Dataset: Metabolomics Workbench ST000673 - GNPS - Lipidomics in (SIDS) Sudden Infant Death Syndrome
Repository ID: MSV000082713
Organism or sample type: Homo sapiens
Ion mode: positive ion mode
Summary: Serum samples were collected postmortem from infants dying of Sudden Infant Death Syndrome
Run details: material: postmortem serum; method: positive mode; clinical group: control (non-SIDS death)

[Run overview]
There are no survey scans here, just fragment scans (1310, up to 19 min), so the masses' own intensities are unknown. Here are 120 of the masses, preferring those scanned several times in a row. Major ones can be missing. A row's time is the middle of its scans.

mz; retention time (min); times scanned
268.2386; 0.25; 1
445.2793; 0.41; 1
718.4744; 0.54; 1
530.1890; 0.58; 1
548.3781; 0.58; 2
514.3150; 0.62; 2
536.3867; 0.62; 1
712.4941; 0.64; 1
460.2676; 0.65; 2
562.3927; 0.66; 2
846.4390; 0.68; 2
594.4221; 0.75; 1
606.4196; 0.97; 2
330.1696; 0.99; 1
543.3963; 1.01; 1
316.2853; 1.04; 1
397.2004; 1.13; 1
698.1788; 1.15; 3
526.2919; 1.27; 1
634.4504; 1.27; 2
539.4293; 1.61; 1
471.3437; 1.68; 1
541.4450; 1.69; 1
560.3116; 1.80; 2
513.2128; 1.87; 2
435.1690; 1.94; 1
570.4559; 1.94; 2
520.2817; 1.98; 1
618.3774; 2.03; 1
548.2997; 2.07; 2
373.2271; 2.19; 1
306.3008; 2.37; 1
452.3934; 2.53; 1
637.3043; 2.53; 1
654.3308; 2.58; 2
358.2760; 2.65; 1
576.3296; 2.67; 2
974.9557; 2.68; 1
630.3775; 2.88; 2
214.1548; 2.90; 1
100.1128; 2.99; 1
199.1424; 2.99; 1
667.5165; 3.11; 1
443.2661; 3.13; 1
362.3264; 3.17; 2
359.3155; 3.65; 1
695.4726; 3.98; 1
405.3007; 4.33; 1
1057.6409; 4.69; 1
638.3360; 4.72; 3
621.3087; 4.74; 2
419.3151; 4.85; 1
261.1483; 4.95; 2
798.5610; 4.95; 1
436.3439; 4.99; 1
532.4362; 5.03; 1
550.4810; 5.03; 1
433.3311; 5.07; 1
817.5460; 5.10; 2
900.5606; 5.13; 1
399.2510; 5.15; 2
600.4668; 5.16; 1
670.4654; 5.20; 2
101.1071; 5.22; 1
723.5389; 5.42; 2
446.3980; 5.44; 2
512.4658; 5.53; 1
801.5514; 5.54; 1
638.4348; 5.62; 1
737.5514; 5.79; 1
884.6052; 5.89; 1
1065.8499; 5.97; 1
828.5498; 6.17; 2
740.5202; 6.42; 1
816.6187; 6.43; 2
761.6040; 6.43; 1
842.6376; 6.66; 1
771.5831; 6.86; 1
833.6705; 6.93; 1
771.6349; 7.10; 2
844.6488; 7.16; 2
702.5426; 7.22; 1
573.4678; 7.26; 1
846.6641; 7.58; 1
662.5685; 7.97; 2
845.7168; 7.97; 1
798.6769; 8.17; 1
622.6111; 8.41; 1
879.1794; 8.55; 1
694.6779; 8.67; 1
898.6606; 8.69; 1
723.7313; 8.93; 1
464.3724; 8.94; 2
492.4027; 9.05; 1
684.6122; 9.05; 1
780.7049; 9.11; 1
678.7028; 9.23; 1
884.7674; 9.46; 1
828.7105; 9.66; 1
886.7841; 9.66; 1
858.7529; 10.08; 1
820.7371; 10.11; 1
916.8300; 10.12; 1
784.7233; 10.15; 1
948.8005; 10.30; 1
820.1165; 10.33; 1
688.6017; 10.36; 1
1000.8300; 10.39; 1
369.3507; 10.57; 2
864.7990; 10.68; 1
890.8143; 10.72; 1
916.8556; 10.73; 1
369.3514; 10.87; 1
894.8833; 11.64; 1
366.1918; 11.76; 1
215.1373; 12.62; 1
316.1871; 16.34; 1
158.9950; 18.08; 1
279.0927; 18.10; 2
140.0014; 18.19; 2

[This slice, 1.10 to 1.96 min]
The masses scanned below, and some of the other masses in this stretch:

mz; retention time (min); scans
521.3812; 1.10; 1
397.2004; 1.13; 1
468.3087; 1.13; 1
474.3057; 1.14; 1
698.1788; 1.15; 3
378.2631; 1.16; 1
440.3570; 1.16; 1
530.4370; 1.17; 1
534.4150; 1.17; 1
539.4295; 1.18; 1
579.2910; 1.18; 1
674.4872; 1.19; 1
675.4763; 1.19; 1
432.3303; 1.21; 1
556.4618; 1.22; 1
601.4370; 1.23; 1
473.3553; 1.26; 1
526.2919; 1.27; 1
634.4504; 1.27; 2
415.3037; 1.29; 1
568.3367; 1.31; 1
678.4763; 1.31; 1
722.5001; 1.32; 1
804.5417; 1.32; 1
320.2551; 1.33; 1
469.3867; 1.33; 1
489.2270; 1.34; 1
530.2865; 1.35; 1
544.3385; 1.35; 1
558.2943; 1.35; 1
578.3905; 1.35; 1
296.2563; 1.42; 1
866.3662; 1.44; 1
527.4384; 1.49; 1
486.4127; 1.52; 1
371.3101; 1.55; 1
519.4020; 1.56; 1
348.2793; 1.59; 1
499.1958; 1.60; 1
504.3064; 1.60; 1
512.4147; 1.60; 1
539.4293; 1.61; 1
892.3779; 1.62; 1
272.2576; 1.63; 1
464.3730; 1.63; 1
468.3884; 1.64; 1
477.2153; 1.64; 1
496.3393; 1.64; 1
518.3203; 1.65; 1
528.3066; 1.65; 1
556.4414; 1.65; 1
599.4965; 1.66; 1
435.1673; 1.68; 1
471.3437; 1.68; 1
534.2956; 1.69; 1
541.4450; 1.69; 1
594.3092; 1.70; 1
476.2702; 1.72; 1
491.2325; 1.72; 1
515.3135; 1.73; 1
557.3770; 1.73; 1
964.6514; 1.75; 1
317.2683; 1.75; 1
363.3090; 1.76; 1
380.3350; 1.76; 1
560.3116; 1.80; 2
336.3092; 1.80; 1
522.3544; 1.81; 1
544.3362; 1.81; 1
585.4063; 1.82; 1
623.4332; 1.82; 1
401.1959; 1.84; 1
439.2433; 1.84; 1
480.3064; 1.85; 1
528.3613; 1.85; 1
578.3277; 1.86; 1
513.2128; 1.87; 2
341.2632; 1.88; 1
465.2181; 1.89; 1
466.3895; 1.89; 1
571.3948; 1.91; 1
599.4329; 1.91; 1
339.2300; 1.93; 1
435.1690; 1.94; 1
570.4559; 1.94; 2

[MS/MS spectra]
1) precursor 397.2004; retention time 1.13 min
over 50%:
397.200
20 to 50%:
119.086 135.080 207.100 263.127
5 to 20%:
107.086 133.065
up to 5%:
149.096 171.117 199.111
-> Tentative composition C24H29O5+.
Ranked candidates for C24H30O6 [M+H-H2O]+:
  Dimethyldibenzylidene sorbitol, Cc1ccc(C2OC3COC(c4ccc(C)c(C)c4)OC3C(C(O)CO)O2)cc1C: 0.10
  Cc1cc(C)cc(C2OC3COC(c4cc(C)cc(C)c4)OC3C(C(O)CO)O2)c1: 0.03
  none of these: 0.87
Fragment ions:
  m/z 397.200 C24H29O5+ (precursor)
  m/z 263.127 C15H19O4+
  m/z 207.100 C12H15O3+
  m/z 199.111 C14H15O+
  m/z 171.117 C13H15+
  m/z 149.096 C10H13O+
  m/z 135.080 C9H11O+
  m/z 133.065 C9H9O+
  m/z 119.086 C9H11+
  m/z 107.086 C8H11+

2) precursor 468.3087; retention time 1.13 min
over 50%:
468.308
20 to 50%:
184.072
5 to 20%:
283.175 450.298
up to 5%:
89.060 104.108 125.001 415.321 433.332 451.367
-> Ion formula C22H47NO7P+; adduct and structure open. This scan alone may not settle the call.

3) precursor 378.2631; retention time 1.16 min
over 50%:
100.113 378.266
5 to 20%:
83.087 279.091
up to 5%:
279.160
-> Tentative composition C22H36NO4+. This scan alone may not settle the call.

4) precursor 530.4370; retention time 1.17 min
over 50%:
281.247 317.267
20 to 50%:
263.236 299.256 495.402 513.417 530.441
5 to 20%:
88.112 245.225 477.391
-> Likely formula C30H56O6 ([M+NH4]+, ion C30H60NO6+).
Fragment ions:
  m/z 530.441 C30H60NO6+ (precursor)
  m/z 513.417 C30H57O6+
  m/z 495.402 C30H55O5+
  m/z 477.391 C30H53O4+
  m/z 317.267 C18H37O4+
  m/z 281.247 C18H33O2+
  m/z 263.236 C18H31O+

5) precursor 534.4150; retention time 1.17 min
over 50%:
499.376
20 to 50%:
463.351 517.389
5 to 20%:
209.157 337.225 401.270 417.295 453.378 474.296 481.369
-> Tentative composition C32H56NO5+.
Fragment ions:
  m/z 517.389 C32H53O5+
  m/z 499.376 C32H51O4+
  m/z 481.369 C32H49O3+

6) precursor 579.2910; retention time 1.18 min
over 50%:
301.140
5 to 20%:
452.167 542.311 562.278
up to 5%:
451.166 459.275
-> [2M+Na]+ of C16H22O4; a weak lead is Dibutyl phthalate, CCCCOC(=O)c1ccccc1C(=O)OCCCC or something close to it. This ion alone may not settle the call.
Fragment ions:
  m/z 301.140 C16H22NaO4+

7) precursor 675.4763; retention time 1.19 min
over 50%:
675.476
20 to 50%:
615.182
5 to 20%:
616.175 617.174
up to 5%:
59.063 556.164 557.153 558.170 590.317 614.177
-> Tentative composition C35H67N2O10+. This ion alone may not settle the call.

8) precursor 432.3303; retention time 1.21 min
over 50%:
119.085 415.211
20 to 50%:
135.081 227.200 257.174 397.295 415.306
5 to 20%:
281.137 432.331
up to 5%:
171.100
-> Tentative composition C23H46NO6+.
Ranked candidates for C23H42O6 [M+NH4]+:
  CCCCCCCCC(=O)OCC(C)(C)COC(=O)CCCCCCCC(=O)O (in silico): 0.14
  none of these: 0.86
Fragment ions:
  m/z 432.331 C23H46NO6+ (precursor)
  m/z 415.306 C23H43O6+
  m/z 397.295 C23H41O5+
  m/z 257.174 C14H25O4+
  m/z 227.200 C14H27O2+
  m/z 135.081 C9H11O+
  m/z 119.085 C9H11+

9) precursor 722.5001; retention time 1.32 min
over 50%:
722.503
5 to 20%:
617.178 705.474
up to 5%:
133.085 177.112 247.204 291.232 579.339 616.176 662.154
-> Precursor loses NH3 to 705.474.

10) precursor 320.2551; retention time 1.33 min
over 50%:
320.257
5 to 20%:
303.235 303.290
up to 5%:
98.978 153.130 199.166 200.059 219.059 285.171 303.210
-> Unassigned.

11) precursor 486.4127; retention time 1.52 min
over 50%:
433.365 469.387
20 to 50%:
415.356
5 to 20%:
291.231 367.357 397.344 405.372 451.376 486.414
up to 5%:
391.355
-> C28H56NO5+ fits the precursor's mass; [M+NH4]+ of C28H52O5. Structure not assigned.
Fragment ions:
  m/z 486.414 C28H56NO5+ (precursor)
  m/z 469.387 C28H53O5+
  m/z 451.376 C28H51O4+
  m/z 433.365 C28H49O3+
  m/z 415.356 C28H47O2+
  m/z 405.372 C27H49O2+
  m/z 391.355 C26H47O2+
  m/z 367.357 C24H47O2+

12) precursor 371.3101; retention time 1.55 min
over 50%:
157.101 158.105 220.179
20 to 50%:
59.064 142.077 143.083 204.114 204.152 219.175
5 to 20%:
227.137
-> Small ions: 157.101 C12H13+.

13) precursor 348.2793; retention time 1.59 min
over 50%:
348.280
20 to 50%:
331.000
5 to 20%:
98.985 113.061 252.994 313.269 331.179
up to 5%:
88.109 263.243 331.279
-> Small ions: 113.061 C6H9O2+.

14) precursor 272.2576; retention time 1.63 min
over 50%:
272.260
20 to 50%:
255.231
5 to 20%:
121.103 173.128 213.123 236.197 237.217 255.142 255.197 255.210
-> Ion formula C16H34NO2+; adduct and structure open.

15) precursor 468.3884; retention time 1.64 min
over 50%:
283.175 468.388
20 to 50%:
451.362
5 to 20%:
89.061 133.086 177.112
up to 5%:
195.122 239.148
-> [M+NH4]+ of C24H50O7; a weak lead is Hexaethylene glycol monododecyl ether, CCCCCCCCCCCCOCCOCCOCCOCCOCCOCCO or something close to it.
Ranked candidates for C24H50O7 [M+NH4]+:
  Hexaethylene glycol monododecyl ether, CCCCCCCCCCCCOCCOCCOCCOCCOCCOCCO: 0.27
  CCCCCCCCCCC(C)OCCOCCOCCOCCOCCOCCO (in silico): 0.04
  CCCCCCCC(CCCC)OCCOCCOCCOCCOCCOCCO: 0.03
  none of these: 0.66
Fragment ions:
  m/z 468.388 C24H54NO7+ (precursor)
  m/z 451.362 C24H51O7+
  m/z 283.175 C12H27O7+

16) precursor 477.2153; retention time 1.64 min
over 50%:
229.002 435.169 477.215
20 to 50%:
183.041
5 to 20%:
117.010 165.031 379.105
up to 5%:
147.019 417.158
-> Tentative composition C22H39O7P2+.
Fragment ions:
  m/z 477.215 C22H39O7P2+ (precursor)
  m/z 435.169 C19H33O7P2+
  m/z 417.158 C19H31O6P2+
  m/z 379.105 C15H25O7P2+
  m/z 229.002 C5H11O6P2+
  m/z 165.031 C5H10O4P+

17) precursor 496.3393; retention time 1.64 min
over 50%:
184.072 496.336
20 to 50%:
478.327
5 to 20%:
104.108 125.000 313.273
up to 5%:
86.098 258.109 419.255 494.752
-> lysophosphatidylcholine; LPC 16:0; C24H50NO7P; [M+H]+.
Fragment ions:
  m/z 496.336 C24H51NO7P+ (precursor)
  m/z 478.327 C24H49NO6P+
  m/z 419.255 C21H40O6P+
  m/z 313.273 C19H37O3+
  m/z 258.109 C8H21NO6P+
  m/z 184.072 C5H15NO4P+
  m/z 125.000 C2H6O4P+
  m/z 104.108 C5H14NO+

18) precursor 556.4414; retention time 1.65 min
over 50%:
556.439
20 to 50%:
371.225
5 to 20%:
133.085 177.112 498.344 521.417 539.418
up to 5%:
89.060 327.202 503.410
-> [M+NH4]+ of C28H58O9; a weak lead is Octaethylene glycol monododecyl ether, CCCCCCCCCCCCOCCOCCOCCOCCOCCOCCOCCOCCO or something close to it. Likely class: Organooxygen compounds.
Fragment ions:
  m/z 556.439 C28H62NO9+ (precursor)
  m/z 539.418 C28H59O9+
  m/z 371.225 C16H35O9+
  m/z 327.202 C14H31O8+
  m/z 177.112 C8H17O4+
  m/z 133.085 C6H13O3+
  m/z 89.060 C4H9O2+

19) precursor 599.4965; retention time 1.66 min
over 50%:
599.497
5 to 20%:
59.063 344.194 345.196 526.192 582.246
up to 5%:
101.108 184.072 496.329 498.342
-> Small ions: 101.108 C5H13N2+.

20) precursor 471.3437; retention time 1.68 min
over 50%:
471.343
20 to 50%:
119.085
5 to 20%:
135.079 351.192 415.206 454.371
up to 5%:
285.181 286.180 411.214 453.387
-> Ion formula C28H48NaO4+; adduct and structure open. This ion alone may not settle the call.

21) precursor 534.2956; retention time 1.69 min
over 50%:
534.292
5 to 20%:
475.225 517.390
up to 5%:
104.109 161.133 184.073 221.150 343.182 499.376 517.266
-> Comes out with scan 17, and together they fit one molecule, C24H50NO7P, as [M+H]+ there and [M+K]+ here. A weak lead: LPC 16:0, C24H50NO7P, [M+K]+. This ion alone may not settle the call.
Fragment ions:
  m/z 534.292 C24H50KNO7P+ (precursor)
  m/z 517.266 C24H47KO7P+
  m/z 475.225 C21H41KO7P+
  m/z 343.182 C16H33KO3P+
  m/z 161.133 C12H17+

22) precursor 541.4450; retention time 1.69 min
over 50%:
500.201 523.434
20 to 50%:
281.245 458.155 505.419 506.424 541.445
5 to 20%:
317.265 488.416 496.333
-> Tentative composition C32H61O6+. This ion alone may not settle the call.

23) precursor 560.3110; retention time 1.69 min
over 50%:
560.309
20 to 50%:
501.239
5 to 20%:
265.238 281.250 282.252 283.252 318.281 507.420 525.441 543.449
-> Tentative composition C26H52KNO7P+. This scan alone may not settle the call.

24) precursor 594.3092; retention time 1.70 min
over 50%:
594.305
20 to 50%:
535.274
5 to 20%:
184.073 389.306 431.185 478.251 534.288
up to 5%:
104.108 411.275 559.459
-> Precursor loses C2H4O2 to 534.288. Small ions: 104.108 C5H14NO+.

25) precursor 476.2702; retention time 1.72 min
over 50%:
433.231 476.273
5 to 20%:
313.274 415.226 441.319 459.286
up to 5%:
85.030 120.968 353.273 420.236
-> A weak lead: LPE 16:0, C21H44NO7P, [M+Na]+.
Fragment ions:
  m/z 476.273 C21H44NNaO7P+ (precursor)
  m/z 433.231 C19H39NaO7P+
  m/z 313.274 C19H37O3+
  m/z 120.968 C2H2O4P+

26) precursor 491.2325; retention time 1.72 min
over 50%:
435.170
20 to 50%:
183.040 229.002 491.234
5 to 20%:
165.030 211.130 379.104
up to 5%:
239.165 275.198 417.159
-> Tentative composition C23H41O7P2+.
Fragment ions:
  m/z 491.234 C23H41O7P2+ (precursor)
  m/z 435.170 C19H33O7P2+
  m/z 239.165 C14H23O3+
  m/z 229.002 C5H11O6P2+

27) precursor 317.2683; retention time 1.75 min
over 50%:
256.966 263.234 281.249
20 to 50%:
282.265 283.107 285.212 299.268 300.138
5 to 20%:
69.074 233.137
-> Precursor loses 2 H2O to 281.249.

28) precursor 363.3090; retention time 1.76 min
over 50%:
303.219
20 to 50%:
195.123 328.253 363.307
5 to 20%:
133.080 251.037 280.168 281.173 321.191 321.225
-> Ion formula C20H43O5+; adduct and structure open. This scan alone may not settle the call.

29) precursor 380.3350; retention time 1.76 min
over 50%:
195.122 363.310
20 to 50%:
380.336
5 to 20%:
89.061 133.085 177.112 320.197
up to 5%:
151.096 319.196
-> Likely 3,6,9,12-Tetraoxatetracosan-1-ol, CCCCCCCCCCCCOCCOCCOCCOCCO or a close isomer (C20H42O5, [M+NH4]+). Likely class: Organooxygen compounds.
Fragment ions:
  m/z 380.336 C20H46NO5+ (precursor)
  m/z 363.310 C20H43O5+
  m/z 195.122 C8H19O5+
  m/z 151.096 C6H15O4+

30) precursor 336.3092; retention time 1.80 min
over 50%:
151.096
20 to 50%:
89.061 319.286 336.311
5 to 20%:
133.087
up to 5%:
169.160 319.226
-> Likely Triethylene Glycol Monododecyl Ether, CCCCCCCCCCCCOCCOCCOCCO or a close isomer (C18H38O4, [M+NH4]+). Likely class: Organooxygen compounds.
Fragment ions:
  m/z 336.311 C18H42NO4+ (precursor)
  m/z 319.286 C18H39O4+
  m/z 169.160 C11H21O+
  m/z 151.096 C6H15O4+

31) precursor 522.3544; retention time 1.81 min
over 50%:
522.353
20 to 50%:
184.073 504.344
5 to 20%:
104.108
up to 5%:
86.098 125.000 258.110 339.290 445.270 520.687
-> LPC 18:1, C26H52NO7P, [M+H]+; lysophosphatidylcholine by its class-specific fragments. The chain is known only by its carbons and double bonds.
Fragment ions:
  m/z 522.353 C26H53NO7P+ (precursor)
  m/z 504.344 C26H51NO6P+
  m/z 445.270 C23H42O6P+
  m/z 339.290 C21H39O3+
  m/z 258.110 C8H21NO6P+
  m/z 184.073 C5H15NO4P+
  m/z 125.000 C2H6O4P+
  m/z 104.108 C5H14NO+

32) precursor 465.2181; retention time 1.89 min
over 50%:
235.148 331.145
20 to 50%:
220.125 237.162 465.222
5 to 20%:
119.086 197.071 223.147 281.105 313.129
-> Formula candidates: C27H33N2O3S+ 0.10. Small ions: 119.086 C9H11+.

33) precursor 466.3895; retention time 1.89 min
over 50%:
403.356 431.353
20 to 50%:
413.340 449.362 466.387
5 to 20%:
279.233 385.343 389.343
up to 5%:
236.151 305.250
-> Tentative composition C28H52NO4+.
Ranked candidates for C28H48O4 [M+NH4]+:
  CC(C)CCCC(C)C1CCC2C(CC(=O)O)C(C3(C)CCC(O)CC3=O)CCC2(C)C1: 0.11
  octacos-18-ene-2,3,10,16-tetrone, CCCCCCCCCC=CCC(=O)CCCCCC(=O)CCCCCCC(=O)C(C)=O: 0.07
  none of these: 0.82
Fragment ions:
  m/z 466.387 C28H52NO4+ (precursor)
  m/z 449.362 C28H49O4+
  m/z 431.353 C28H47O3+
  m/z 413.340 C28H45O2+
  m/z 403.356 C27H47O2+
  m/z 389.343 C26H45O2+
  m/z 279.233 C18H31O2+

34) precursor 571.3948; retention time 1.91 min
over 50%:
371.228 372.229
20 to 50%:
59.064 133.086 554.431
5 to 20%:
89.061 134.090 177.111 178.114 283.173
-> Tentative composition C30H55N2O8+. This ion alone may not settle the call.

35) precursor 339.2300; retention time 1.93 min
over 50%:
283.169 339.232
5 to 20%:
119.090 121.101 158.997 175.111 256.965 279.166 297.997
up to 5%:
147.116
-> Formula candidates: C23H31O2+ 0.30. Precursor loses C4H8 to 283.169. Small ions: 147.116 C11H15+, 121.101 C9H13+.

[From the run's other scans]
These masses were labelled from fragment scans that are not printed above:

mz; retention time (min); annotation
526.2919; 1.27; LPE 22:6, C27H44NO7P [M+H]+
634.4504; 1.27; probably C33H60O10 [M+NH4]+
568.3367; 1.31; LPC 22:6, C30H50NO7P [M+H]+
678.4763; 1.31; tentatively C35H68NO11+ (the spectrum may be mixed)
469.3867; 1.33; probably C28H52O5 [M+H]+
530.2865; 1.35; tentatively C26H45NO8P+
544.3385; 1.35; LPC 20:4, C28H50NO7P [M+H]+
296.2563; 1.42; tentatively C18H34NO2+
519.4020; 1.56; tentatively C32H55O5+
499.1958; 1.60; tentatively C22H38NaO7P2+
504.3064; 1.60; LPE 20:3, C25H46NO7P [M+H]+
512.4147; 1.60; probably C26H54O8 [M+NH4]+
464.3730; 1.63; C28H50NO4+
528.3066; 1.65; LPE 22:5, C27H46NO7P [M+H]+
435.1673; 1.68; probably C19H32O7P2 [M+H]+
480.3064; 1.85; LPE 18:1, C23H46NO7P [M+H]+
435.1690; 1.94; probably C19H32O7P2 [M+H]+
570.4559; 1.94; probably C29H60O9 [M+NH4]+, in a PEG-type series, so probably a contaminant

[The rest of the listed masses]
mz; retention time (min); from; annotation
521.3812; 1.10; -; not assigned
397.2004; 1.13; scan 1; tentatively C24H29O5+
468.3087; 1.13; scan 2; probably C22H47NO7P+
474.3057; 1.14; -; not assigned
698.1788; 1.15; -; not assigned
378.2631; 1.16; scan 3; tentatively C22H36NO4+
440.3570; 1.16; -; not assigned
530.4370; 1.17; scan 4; probably C30H56O6 [M+NH4]+
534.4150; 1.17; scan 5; tentatively C32H56NO5+
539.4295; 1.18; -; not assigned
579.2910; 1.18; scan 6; tentatively Dibutyl phthalate or an isomer, C16H22O4 [2M+Na]+, usually a lab contaminant
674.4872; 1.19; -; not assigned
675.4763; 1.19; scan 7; tentatively C35H67N2O10+
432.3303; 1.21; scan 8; tentatively C23H46NO6+
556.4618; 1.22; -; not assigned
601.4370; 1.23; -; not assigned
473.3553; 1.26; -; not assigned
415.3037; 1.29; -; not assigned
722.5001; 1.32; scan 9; not assigned
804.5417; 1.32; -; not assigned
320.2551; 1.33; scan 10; not assigned
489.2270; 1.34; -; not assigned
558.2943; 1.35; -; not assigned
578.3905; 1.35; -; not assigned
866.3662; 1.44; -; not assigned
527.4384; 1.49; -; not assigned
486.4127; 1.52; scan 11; probably C28H52O5 [M+NH4]+
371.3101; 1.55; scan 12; not assigned
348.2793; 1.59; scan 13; not assigned
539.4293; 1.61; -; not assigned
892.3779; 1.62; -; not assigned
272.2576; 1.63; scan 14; probably C16H34NO2+
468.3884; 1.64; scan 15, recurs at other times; tentatively Hexaethylene glycol monododecyl ether or an isomer, C24H50O7 [M+NH4]+, usually a lab contaminant (perhaps background, or a peak's tail)
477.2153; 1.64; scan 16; tentatively C22H39O7P2+
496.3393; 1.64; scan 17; LPC 16:0, C24H50NO7P [M+H]+
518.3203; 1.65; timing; probably [M+Na]+ of the molecule that gives 496.3393 (LPC 16:0)
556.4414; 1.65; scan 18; tentatively Octaethylene glycol monododecyl ether or an isomer, C28H58O9 [M+NH4]+, usually a lab contaminant
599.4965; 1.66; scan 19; not assigned
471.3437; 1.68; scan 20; probably C28H48NaO4+
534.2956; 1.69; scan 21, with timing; probably [M+K]+ of the molecule that gives 496.3393 (LPC 16:0)
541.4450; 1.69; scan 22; tentatively C32H61O6+
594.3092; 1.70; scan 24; not assigned
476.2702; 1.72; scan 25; tentatively LPE 16:0, C21H44NO7P [M+Na]+
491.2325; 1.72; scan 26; tentatively C23H41O7P2+
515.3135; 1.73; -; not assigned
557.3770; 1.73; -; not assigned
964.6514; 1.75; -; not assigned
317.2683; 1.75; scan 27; not assigned
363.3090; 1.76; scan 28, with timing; probably [M+H]+ of the molecule that gives 380.3350 (likely 3,6,9,12-Tetraoxatetracosan-1-ol or an isomer), usually a lab contaminant
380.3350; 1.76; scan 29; likely 3,6,9,12-Tetraoxatetracosan-1-ol or an isomer, C20H42O5 [M+NH4]+, usually a lab contaminant
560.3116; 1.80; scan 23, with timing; probably [M+K]+ of the molecule that gives 522.3544 (LPC 18:1)
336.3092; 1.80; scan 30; likely Triethylene Glycol Monododecyl Ether or an isomer, C18H38O4 [M+NH4]+, usually a lab contaminant
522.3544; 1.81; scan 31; LPC 18:1, C26H52NO7P [M+H]+
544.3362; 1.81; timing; probably [M+Na]+ of the molecule that gives 522.3544 (LPC 18:1)
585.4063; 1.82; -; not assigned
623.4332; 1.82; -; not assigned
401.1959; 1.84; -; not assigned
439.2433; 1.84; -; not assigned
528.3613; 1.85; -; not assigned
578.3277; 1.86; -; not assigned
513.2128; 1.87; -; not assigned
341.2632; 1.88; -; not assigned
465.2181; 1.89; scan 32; not assigned
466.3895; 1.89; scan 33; tentatively C28H52NO4+
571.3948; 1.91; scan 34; tentatively C30H55N2O8+
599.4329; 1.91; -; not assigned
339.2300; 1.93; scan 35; not assigned

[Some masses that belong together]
- At 1.64 min, 3 masses probably come from one molecule, LPC 16:0 (C24H50NO7P): 496.3393 [M+H]+, 518.3203 [M+Na]+ and 534.2956 [M+K]+.
- At 1.76 min, 2 masses probably come from one molecule, likely 3,6,9,12-Tetraoxatetracosan-1-ol or an isomer (C20H42O5), usually a lab contaminant: 380.3350 [M+NH4]+ and 363.3090 [M+H]+.
- At 1.81 min, 3 masses probably come from one molecule, LPC 18:1 (C26H52NO7P): 522.3544 [M+H]+, 544.3362 [M+Na]+ and 560.3116 [M+K]+.